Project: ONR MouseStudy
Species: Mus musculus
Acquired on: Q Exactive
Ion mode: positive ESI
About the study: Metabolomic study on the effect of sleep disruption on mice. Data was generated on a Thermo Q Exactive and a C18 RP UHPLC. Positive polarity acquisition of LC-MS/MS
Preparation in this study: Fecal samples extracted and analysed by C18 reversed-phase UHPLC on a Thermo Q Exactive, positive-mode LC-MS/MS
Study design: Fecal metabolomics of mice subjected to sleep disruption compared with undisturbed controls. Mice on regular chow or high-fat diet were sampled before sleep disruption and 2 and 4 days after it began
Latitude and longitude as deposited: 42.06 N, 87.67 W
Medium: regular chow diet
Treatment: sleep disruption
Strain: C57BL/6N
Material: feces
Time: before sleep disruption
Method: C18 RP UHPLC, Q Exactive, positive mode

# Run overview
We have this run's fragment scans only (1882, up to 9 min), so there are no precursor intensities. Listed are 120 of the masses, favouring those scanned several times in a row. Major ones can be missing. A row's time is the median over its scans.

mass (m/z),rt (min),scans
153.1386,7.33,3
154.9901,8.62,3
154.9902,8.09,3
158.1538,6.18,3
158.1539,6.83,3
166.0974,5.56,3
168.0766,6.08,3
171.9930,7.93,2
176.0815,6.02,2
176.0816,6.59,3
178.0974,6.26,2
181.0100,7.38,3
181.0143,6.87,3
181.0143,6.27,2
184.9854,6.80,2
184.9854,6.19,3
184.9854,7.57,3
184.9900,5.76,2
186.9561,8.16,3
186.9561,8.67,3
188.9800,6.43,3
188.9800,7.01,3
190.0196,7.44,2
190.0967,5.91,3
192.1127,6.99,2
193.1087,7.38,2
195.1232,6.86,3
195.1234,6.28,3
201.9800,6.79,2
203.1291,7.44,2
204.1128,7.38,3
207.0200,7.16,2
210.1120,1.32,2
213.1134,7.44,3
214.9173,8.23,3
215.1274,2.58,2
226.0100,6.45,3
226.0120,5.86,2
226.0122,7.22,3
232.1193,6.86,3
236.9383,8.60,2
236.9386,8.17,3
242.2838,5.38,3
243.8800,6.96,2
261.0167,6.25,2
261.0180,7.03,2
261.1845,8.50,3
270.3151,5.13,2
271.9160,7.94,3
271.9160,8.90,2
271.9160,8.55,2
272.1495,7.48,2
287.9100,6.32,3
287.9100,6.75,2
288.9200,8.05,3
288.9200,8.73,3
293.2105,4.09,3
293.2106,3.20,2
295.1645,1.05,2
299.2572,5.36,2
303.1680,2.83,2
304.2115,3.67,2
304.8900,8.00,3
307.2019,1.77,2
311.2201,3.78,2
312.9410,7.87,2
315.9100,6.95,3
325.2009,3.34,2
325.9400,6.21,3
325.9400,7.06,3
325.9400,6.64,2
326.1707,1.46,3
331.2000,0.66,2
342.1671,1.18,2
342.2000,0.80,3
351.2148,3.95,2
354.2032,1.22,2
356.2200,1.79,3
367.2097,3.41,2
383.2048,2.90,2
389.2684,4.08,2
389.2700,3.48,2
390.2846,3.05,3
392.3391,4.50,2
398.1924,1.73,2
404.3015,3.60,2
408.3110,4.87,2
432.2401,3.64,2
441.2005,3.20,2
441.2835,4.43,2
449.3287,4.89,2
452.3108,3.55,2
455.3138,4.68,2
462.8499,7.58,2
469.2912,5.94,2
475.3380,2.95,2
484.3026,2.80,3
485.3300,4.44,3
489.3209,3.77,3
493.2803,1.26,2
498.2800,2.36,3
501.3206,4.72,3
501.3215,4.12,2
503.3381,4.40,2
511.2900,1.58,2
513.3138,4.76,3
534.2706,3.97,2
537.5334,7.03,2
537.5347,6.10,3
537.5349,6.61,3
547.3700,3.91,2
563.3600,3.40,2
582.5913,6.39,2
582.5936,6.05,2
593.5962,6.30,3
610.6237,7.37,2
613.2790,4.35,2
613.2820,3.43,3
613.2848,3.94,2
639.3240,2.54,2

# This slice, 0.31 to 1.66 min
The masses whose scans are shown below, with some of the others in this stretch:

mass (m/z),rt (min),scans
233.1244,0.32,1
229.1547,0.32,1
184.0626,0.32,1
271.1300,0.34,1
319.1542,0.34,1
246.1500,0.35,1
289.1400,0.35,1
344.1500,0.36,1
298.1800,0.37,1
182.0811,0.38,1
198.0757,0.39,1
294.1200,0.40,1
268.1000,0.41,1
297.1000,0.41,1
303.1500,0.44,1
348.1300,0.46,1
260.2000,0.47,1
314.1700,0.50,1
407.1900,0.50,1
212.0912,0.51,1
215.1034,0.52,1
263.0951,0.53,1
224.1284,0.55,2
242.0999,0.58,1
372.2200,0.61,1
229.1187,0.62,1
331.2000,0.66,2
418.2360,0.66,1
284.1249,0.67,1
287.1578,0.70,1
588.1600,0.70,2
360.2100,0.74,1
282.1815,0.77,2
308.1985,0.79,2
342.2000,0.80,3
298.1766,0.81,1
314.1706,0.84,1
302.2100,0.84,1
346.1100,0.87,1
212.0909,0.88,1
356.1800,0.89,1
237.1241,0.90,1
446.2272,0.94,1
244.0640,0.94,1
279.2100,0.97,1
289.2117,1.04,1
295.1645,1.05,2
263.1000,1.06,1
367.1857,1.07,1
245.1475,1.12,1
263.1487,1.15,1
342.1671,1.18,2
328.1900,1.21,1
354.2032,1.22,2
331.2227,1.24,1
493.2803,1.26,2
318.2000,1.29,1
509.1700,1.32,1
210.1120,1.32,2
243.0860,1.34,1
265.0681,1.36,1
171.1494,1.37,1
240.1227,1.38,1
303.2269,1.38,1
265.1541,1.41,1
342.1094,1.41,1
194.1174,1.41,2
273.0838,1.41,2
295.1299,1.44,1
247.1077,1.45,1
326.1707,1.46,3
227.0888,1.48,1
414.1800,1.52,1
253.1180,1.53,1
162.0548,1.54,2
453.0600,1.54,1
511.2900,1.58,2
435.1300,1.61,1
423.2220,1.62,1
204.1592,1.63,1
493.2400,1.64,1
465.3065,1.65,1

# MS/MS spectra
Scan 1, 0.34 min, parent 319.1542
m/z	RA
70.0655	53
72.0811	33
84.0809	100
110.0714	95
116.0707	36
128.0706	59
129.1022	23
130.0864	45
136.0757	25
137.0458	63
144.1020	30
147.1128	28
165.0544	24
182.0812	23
By mass alone: 116.0707 C5H10NO2+, 84.0809 C5H10N+, 72.0811 C4H10N+, 70.0655 C4H8N+. Possible markers: 84.0809 (lysine or pipecolate immonium), 70.0655 (proline immonium).

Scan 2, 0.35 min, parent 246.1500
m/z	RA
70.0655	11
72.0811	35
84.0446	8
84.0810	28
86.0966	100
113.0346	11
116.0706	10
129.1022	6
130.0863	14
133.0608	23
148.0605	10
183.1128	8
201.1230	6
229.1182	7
By mass alone: 116.0706 C5H10NO2+, 86.0966 C5H12N+, 84.0810 C5H10N+, 84.0446 C4H6NO+, 72.0811 C4H10N+, 70.0655 C4H8N+. Possible markers: 86.0966 (leucine or isoleucine immonium), 84.0810 (lysine or pipecolate immonium). Ranked ion formulas (unconfirmed): C15H20NO2+, score 0.16.

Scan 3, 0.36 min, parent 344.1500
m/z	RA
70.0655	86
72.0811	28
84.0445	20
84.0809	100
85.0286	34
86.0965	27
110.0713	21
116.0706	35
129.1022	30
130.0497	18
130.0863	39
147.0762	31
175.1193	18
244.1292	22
By mass alone: 130.0497 C5H8NO3+, 116.0706 C5H10NO2+, 86.0965 C5H12N+, 85.0286 C4H5O2+, 84.0809 C5H10N+, 84.0445 C4H6NO+, 72.0811 C4H10N+, 70.0655 C4H8N+. Possible markers: 86.0965 (leucine or isoleucine immonium), 84.0809 (lysine or pipecolate immonium), 84.0445 (glutamate or glutamine fragment).

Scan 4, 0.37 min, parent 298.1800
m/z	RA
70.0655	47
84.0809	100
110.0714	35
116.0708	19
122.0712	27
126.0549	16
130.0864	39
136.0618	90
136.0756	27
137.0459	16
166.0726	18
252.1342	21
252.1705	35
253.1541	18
By mass alone: 116.0708 C5H10NO2+, 84.0809 C5H10N+, 70.0655 C4H8N+. Possible markers: 84.0809 (lysine or pipecolate immonium), 70.0655 (proline immonium).

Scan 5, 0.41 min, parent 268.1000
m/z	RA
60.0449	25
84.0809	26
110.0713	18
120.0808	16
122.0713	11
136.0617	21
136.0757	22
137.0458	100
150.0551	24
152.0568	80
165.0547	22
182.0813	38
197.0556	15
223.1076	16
By mass alone: 120.0808 C8H10N+, 84.0809 C5H10N+, 60.0449 C2H6NO+. Possible markers: 120.0808 (phenylalanine immonium), 84.0809 (lysine or pipecolate immonium).

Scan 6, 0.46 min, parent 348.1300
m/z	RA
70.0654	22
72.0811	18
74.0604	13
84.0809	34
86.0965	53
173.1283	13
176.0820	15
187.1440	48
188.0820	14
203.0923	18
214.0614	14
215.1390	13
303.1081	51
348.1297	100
Neutral losses: CH3NO to 303.1081. By mass alone: 86.0965 C5H12N+, 84.0809 C5H10N+, 74.0604 C3H8NO+, 72.0811 C4H10N+, 70.0654 C4H8N+. Possible markers: 86.0965 (leucine or isoleucine immonium), 84.0809 (lysine or pipecolate immonium), 70.0654 (proline immonium).

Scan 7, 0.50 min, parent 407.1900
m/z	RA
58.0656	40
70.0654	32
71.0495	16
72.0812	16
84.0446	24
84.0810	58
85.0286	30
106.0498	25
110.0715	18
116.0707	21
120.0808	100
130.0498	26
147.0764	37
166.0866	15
By mass alone: 130.0498 C5H8NO3+, 120.0808 C8H10N+, 116.0707 C5H10NO2+, 106.0498 C3H8NO3+, 85.0286 C4H5O2+, 84.0810 C5H10N+, 84.0446 C4H6NO+, 72.0812 C4H10N+, 70.0654 C4H8N+, 58.0656 C3H8N+. Possible markers: 120.0808 (phenylalanine immonium), 84.0810 (lysine or pipecolate immonium), 84.0446 (glutamate or glutamine fragment).

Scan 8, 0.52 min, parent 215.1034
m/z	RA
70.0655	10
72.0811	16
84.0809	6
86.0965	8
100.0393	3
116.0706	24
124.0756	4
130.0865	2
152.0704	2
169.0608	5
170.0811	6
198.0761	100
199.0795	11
Ion C9H15N2O4+, likely [M+H]+ of C9H14N2O4; structure open.
Candidates for C9H14N2O4 [M+H]+, with the chance of each: NC(=O)CCC(=O)N1CCCC1C(=O)O (in silico): 0.22; something else: 0.78
Assigned peaks: 198.0761 = C9H12NO4+; 170.0811 = C8H12NO3+; 169.0608 = C7H9N2O3+; 116.0706 = C5H10NO2+; 86.0965 = C5H12N+; 84.0809 = C5H10N+; 72.0811 = C4H10N+; 70.0655 = C4H8N+

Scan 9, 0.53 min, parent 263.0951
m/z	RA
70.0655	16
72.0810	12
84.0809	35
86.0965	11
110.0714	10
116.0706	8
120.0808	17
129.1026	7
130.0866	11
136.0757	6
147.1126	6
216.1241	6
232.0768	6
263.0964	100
Likely Thiochrome, CC1=C(CCO)SC2=Nc3nc(C)ncc3CN21 (C12H14N4OS, [M+H]+).
Candidates for C12H14N4OS [M+H]+, with the chance of each: Thiochrome, CC1=C(CCO)SC2=Nc3nc(C)ncc3CN21: 0.90; something else: 0.10
Assigned peaks: 263.0964 = precursor; 136.0757 = C8H10NO+; 120.0808 = C8H10N+; 110.0714 = C5H8N3+; 84.0809 = C5H10N+; 72.0810 = C4H10N+; 70.0655 = C4H8N+

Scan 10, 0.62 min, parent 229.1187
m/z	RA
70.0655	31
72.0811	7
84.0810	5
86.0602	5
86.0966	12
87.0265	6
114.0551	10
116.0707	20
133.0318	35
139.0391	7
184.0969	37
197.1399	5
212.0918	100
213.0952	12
Ion C10H17N2O4+, likely [M+H]+ of C10H16N2O4; structure open. Class: Carboxylic acids and derivatives.
Candidates for C10H16N2O4 [M+H]+, with the chance of each: NC(=O)CCCC(=O)N1CCCC1C(=O)O (in silico): 0.22; CC(CC(N)=O)C(=O)N1CCCC1C(=O)O: 0.04; something else: 0.74
Assigned peaks: 212.0918 = C10H14NO4+; 184.0969 = C9H14NO3+; 139.0391 = C7H7O3+; 116.0707 = C5H10NO2+; 114.0551 = C5H8NO2+; 86.0966 = C5H12N+; 86.0602 = C4H8NO+; 84.0810 = C5H10N+; 72.0811 = C4H10N+; 70.0655 = C4H8N+

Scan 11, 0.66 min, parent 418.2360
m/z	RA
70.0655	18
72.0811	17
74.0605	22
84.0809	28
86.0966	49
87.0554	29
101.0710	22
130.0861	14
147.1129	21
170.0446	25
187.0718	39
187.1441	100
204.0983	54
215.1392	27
By mass alone: 101.0710 C4H9N2O+, 87.0554 C3H7N2O+, 86.0966 C5H12N+, 84.0809 C5H10N+, 74.0605 C3H8NO+, 72.0811 C4H10N+, 70.0655 C4H8N+. Possible markers: 86.0966 (leucine or isoleucine immonium), 84.0809 (lysine or pipecolate immonium), 70.0655 (proline immonium). Ranked ion formulas (unconfirmed): C19H36N3O5S+, score 0.09.

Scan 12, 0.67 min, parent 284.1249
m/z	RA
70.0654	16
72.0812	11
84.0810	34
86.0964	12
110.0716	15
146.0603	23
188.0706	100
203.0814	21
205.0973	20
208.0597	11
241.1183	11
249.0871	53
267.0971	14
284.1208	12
Ion formula probably C12H18N3O5+.
Assigned peaks: 284.1208 = precursor; 267.0971 = C12H15N2O5+; 249.0871 = C12H13N2O4+; 241.1183 = C11H17N2O4+; 208.0597 = C10H10NO4+; 205.0973 = C11H13N2O2+; 203.0814 = C11H11N2O2+; 188.0706 = C11H10NO2+; 146.0603 = C9H8NO+; 110.0716 = C5H8N3+; 86.0964 = C5H12N+; 84.0810 = C5H10N+; 72.0812 = C4H10N+; 70.0654 = C4H8N+

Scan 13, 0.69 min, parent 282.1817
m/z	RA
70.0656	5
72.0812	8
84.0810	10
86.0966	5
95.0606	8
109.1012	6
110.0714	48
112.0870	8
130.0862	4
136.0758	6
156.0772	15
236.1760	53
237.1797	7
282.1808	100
[M+H]+ of C14H23N3O3; probably 3-(1H-imidazol-5-yl)-2-(octanoylamino)propanoic acid, CCCCCCCC(=O)NC(Cc1cnc[nH]1)C(=O)O or a near isomer.
Candidates for C14H23N3O3 [M+H]+, with the chance of each: 3-(1H-imidazol-5-yl)-2-(octanoylamino)propanoic acid, CCCCCCCC(=O)NC(Cc1cnc[nH]1)C(=O)O: 0.21; something else: 0.79
Assigned peaks: 282.1808 = precursor; 236.1760 = C13H22N3O+; 156.0772 = C6H10N3O2+; 136.0758 = C8H10NO+; 130.0862 = C6H12NO2+; 112.0870 = C5H10N3+; 110.0714 = C5H8N3+; 109.1012 = C8H13+; 95.0606 = C5H7N2+; 86.0966 = C5H12N+; 84.0810 = C5H10N+; 72.0812 = C4H10N+; 70.0656 = C4H8N+

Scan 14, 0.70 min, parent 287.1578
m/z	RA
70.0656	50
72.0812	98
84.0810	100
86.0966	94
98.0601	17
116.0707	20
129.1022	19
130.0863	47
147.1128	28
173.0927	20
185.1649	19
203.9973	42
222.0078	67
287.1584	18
By mass alone: 116.0707 C5H10NO2+, 86.0966 C5H12N+, 84.0810 C5H10N+, 72.0812 C4H10N+, 70.0656 C4H8N+. Possible markers: 86.0966 (leucine or isoleucine immonium), 84.0810 (lysine or pipecolate immonium), 70.0656 (proline immonium).

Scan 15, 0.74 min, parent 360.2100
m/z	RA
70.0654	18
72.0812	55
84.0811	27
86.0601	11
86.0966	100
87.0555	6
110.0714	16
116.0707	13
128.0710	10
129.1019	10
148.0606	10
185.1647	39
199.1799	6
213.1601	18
Ion C16H30N3O6+, likely [M+H]+ of C16H29N3O6; structure open. This scan alone may not settle the call.
Candidates for C16H29N3O6 [M+H]+, with the chance of each: Val-Ile-Glu, CCC(C)C(NC(=O)C(N)C(C)C)C(=O)NC(CCC(=O)O)C(=O)O: 0.04; Leu-Val-Glu, CC(C)CC(N)C(=O)NC(C(=O)NC(CCC(=O)O)C(=O)O)C(C)C: 0.03; Ile-Val-Glu, CCC(C)C(N)C(=O)NC(C(=O)NC(CCC(=O)O)C(=O)O)C(C)C: 0.03; something else: 0.90
Assigned peaks: 213.1601 = C11H21N2O2+; 199.1799 = C11H23N2O+; 185.1647 = C10H21N2O+; 148.0606 = C5H10NO4+; 129.1019 = C6H13N2O+; 128.0710 = C6H10NO2+; 116.0707 = C5H10NO2+; 110.0714 = C5H8N3+; 87.0555 = C3H7N2O+; 86.0966 = C5H12N+; 86.0601 = C4H8NO+; 84.0811 = C5H10N+; 72.0812 = C4H10N+; 70.0654 = C4H8N+

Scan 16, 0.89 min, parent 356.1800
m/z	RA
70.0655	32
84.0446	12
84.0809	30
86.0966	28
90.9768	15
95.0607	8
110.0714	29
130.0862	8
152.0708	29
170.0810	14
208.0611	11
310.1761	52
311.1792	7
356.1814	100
Ion formula probably C16H26N3O6+.
Assigned peaks: 356.1814 = precursor; 310.1761 = C15H24N3O4+; 208.0611 = C10H10NO4+; 170.0810 = C8H12NO3+; 152.0708 = C8H10NO2+; 130.0862 = C6H12NO2+; 110.0714 = C5H8N3+; 95.0607 = C5H7N2+; 86.0966 = C5H12N+; 84.0809 = C5H10N+; 84.0446 = C4H6NO+; 70.0655 = C4H8N+

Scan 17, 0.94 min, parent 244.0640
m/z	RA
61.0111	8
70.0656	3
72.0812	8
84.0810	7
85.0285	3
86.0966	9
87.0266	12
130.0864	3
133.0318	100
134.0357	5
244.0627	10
Ranked ion formulas (unconfirmed): C10H14NO4S+, score 0.82. If right, neutral C10H13NO4S, [M+H]+. Assuming C10H14NO4S+: assigned product ions: 133.0318 C5H9O2S+, 87.0266 C4H7S+, 84.0810 C5H10N+, 72.0812 C4H10N+, 61.0111 C2H5S+.

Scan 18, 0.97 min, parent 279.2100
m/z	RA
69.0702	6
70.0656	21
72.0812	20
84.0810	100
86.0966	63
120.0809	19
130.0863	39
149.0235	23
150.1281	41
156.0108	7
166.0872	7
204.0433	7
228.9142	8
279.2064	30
By mass alone: 86.0966 C5H12N+, 72.0812 C4H10N+, 70.0656 C4H8N+, 69.0702 C5H9+. Possible markers: 86.0966 (leucine or isoleucine immonium), 70.0656 (proline immonium).

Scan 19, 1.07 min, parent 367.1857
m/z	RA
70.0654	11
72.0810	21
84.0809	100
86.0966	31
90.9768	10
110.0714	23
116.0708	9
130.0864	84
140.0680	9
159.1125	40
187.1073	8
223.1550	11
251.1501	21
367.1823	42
By mass alone: 116.0708 C5H10NO2+, 86.0966 C5H12N+, 84.0809 C5H10N+, 72.0810 C4H10N+, 70.0654 C4H8N+. Possible markers: 86.0966 (leucine or isoleucine immonium), 84.0809 (lysine or pipecolate immonium). Ranked ion formulas (unconfirmed): C18H27N2O6+, score 0.29.

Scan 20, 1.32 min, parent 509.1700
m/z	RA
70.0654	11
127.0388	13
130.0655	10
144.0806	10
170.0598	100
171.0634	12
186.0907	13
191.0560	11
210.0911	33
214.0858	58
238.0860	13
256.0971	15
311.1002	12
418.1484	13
By mass alone: 144.0806 C10H10N+, 130.0655 C9H8N+, 70.0654 C4H8N+.

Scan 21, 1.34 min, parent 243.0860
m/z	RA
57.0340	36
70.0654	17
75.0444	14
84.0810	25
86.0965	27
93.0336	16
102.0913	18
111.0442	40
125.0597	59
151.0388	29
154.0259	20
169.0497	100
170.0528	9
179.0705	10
Neutral losses: C5H8O4 to 111.0442. By mass alone: 84.0810 C5H10N+, 75.0444 C3H7O2+, 70.0654 C4H8N+, 57.0340 C3H5O+. Possible markers: 84.0810 (lysine or pipecolate immonium), 70.0654 (proline immonium). Ranked ion formulas (unconfirmed): C12H11N4O2+, score 0.12.

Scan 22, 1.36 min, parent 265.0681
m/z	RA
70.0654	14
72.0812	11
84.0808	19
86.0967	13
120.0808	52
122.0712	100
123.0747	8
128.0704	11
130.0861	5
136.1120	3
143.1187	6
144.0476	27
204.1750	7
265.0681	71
By mass alone: 86.0967 C5H12N+, 84.0808 C5H10N+, 72.0812 C4H10N+, 70.0654 C4H8N+. Possible markers: 84.0808 (lysine or pipecolate immonium).

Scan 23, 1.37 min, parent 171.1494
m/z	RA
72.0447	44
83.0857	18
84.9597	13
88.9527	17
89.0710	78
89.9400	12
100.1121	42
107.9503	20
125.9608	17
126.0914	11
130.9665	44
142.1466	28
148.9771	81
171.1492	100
Ion formula probably C9H19N2O+.
Assigned peaks: 171.1492 = precursor; 126.0914 = C7H12NO+; 100.1121 = C6H14N+; 89.0710 = C3H9N2O+; 83.0857 = C6H11+; 72.0447 = C3H6NO+

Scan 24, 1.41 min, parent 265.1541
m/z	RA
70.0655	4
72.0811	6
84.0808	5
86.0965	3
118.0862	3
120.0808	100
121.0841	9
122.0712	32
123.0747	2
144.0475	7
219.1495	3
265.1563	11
[M+H]+ of C14H20N2O3; probably Phenylalanylvaline, CC(C)C(NC(=O)C(N)Cc1ccccc1)C(=O)O or a near isomer. Class: Carboxylic acids and derivatives.
Assigned peaks: 265.1563 = precursor; 120.0808 = C8H10N+; 84.0808 = C5H10N+; 72.0811 = C4H10N+

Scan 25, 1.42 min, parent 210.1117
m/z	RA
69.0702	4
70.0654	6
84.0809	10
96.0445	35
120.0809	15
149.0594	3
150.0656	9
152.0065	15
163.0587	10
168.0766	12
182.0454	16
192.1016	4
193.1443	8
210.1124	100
Ion formula probably C11H16NO3+.
Assigned peaks: 210.1124 = precursor; 192.1016 = C11H14NO2+; 149.0594 = C9H9O2+; 120.0809 = C8H10N+; 96.0445 = C5H6NO+; 84.0809 = C5H10N+; 70.0654 = C4H8N+; 69.0702 = C5H9+

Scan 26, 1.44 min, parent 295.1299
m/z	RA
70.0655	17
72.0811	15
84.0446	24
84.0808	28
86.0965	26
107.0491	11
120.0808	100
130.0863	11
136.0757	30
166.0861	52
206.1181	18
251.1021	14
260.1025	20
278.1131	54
[M+H]+ of C14H18N2O5; a weak lead is Glutamylphenylalanine, NC(CCC(=O)NC(Cc1ccccc1)C(=O)O)C(=O)O or something close to it.
Candidates for C14H18N2O5 [M+H]+, with the chance of each: Glutamylphenylalanine, NC(CCC(=O)NC(Cc1ccccc1)C(=O)O)C(=O)O: 0.18; something else: 0.82
Assigned peaks: 251.1021 = C12H15N2O4+; 206.1181 = C12H16NO2+; 166.0861 = C9H12NO2+; 136.0757 = C8H10NO+; 130.0863 = C6H12NO2+; 120.0808 = C8H10N+; 107.0491 = C7H7O+; 86.0965 = C5H12N+; 84.0808 = C5H10N+; 84.0446 = C4H6NO+; 72.0811 = C4H10N+; 70.0655 = C4H8N+

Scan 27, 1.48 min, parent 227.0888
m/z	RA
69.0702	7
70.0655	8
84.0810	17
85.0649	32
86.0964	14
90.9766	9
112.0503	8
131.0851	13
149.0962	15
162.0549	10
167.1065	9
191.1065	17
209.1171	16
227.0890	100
By mass alone: 84.0810 C5H10N+, 70.0655 C4H8N+, 69.0702 C5H9+. Possible markers: 84.0810 (lysine or pipecolate immonium), 70.0655 (proline immonium).

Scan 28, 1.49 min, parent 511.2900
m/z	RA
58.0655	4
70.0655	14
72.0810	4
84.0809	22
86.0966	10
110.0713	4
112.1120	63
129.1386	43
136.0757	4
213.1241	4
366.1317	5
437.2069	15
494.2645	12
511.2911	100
Ion formula probably C28H39N4O5+. Another ion of the same compound would help confirm this.
Assigned peaks: 511.2911 = precursor; 494.2645 = C28H36N3O5+; 437.2069 = C25H29N2O5+; 366.1317 = C21H20NO5+; 213.1241 = C10H17N2O3+; 136.0757 = C8H10NO+; 129.1386 = C7H17N2+; 112.1120 = C7H14N+; 110.0713 = C5H8N3+; 86.0966 = C5H12N+; 84.0809 = C5H10N+; 72.0810 = C4H10N+; 70.0655 = C4H8N+; 58.0655 = C3H8N+

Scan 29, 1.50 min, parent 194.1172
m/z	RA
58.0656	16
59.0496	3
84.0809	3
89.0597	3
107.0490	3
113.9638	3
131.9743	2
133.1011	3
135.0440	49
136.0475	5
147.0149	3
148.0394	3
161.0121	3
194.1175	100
Ion C11H16NO2+, likely [M]+ of C11H16NO2; structure open.
Candidates for C11H16NO2 [M]+, with the chance of each: (4-carboxyphenyl)methyl-trimethylazanium, C[N+](C)(C)Cc1ccc(C(=O)O)cc1: 0.53; (3-carboxyphenyl)methyl-trimethylazanium, C[N+](C)(C)Cc1cccc(C(=O)O)c1: 0.06; something else: 0.41
Assigned peaks: 194.1175 = precursor; 135.0440 = C8H7O2+; 133.1011 = C10H13+; 107.0490 = C7H7O+; 84.0809 = C5H10N+; 59.0496 = C3H7O+; 58.0656 = C3H8N+

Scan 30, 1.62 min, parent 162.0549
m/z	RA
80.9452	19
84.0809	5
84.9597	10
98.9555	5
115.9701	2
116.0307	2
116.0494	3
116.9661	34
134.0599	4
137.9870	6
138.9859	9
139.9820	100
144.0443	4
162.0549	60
Composition C9H8NO2+; not identified further. This scan alone may not settle the call. Much of the strong signal is not assigned to this ion.

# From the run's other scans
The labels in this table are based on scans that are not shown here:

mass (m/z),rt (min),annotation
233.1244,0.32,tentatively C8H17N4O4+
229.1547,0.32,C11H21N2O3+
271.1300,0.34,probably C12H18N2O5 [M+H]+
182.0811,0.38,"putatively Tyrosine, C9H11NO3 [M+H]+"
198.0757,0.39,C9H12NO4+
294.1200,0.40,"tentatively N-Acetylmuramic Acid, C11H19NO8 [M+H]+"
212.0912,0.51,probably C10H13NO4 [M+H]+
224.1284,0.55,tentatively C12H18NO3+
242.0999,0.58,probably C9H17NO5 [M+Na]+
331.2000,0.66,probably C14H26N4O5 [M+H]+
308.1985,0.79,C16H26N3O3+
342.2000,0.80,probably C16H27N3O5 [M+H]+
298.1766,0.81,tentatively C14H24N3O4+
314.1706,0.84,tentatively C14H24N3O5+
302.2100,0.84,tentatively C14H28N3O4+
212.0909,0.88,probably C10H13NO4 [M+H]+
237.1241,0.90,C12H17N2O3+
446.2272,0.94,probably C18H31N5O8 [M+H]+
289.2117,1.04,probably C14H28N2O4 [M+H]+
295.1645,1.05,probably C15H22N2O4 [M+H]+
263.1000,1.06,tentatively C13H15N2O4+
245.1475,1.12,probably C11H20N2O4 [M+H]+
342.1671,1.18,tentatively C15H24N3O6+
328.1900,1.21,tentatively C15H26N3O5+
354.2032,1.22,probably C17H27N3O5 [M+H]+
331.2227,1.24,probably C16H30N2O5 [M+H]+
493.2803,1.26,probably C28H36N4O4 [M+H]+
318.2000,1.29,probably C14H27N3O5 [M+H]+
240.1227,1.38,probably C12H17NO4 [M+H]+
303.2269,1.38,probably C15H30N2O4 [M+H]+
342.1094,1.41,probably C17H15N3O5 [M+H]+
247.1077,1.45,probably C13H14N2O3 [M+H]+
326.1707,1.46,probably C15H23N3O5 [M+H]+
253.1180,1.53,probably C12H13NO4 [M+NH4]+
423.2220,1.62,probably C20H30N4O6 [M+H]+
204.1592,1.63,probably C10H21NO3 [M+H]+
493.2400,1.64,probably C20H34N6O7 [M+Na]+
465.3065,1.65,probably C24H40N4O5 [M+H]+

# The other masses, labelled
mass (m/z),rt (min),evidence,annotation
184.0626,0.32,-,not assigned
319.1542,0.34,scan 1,not assigned
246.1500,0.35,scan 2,not assigned
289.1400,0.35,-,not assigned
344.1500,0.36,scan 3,not assigned
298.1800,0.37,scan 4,not assigned
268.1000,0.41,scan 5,not assigned
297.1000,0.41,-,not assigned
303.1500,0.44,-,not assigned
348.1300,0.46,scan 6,not assigned
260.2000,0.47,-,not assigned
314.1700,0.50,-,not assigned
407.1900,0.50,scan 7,not assigned
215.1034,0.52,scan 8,probably C9H14N2O4 [M+H]+
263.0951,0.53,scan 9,"likely Thiochrome, C12H14N4OS [M+H]+"
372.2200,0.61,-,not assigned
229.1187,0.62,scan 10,probably C10H16N2O4 [M+H]+
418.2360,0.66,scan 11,not assigned
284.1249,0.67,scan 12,tentatively C12H18N3O5+
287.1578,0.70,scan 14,not assigned
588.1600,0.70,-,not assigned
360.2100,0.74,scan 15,probably C16H29N3O6 [M+H]+
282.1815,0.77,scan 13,"likely 3-(1H-imidazol-5-yl)-2-(octanoylamino)propanoic acid or an isomer, C14H23N3O3 [M+H]+"
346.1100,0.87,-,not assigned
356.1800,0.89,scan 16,tentatively C16H26N3O6+
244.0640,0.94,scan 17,not assigned
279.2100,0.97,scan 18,not assigned
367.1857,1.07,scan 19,not assigned
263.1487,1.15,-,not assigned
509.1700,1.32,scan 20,not assigned
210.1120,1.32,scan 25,tentatively C11H16NO3+
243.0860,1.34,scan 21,not assigned
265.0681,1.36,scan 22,not assigned
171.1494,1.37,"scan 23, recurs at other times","tentatively C9H19N2O+ (perhaps background, or a peak's tail)"
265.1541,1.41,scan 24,"likely Phenylalanylvaline or an isomer, C14H20N2O3 [M+H]+"
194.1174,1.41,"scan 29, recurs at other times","probably C11H16NO2 [M]+ (perhaps background, or a peak's tail)"
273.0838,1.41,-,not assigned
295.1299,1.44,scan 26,"tentatively Glutamylphenylalanine or an isomer, C14H18N2O5 [M+H]+"
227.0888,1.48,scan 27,not assigned
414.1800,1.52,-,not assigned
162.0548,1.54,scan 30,probably C9H8NO2+ (the spectrum may be mixed)
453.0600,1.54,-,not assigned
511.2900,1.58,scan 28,tentatively C28H39N4O5+
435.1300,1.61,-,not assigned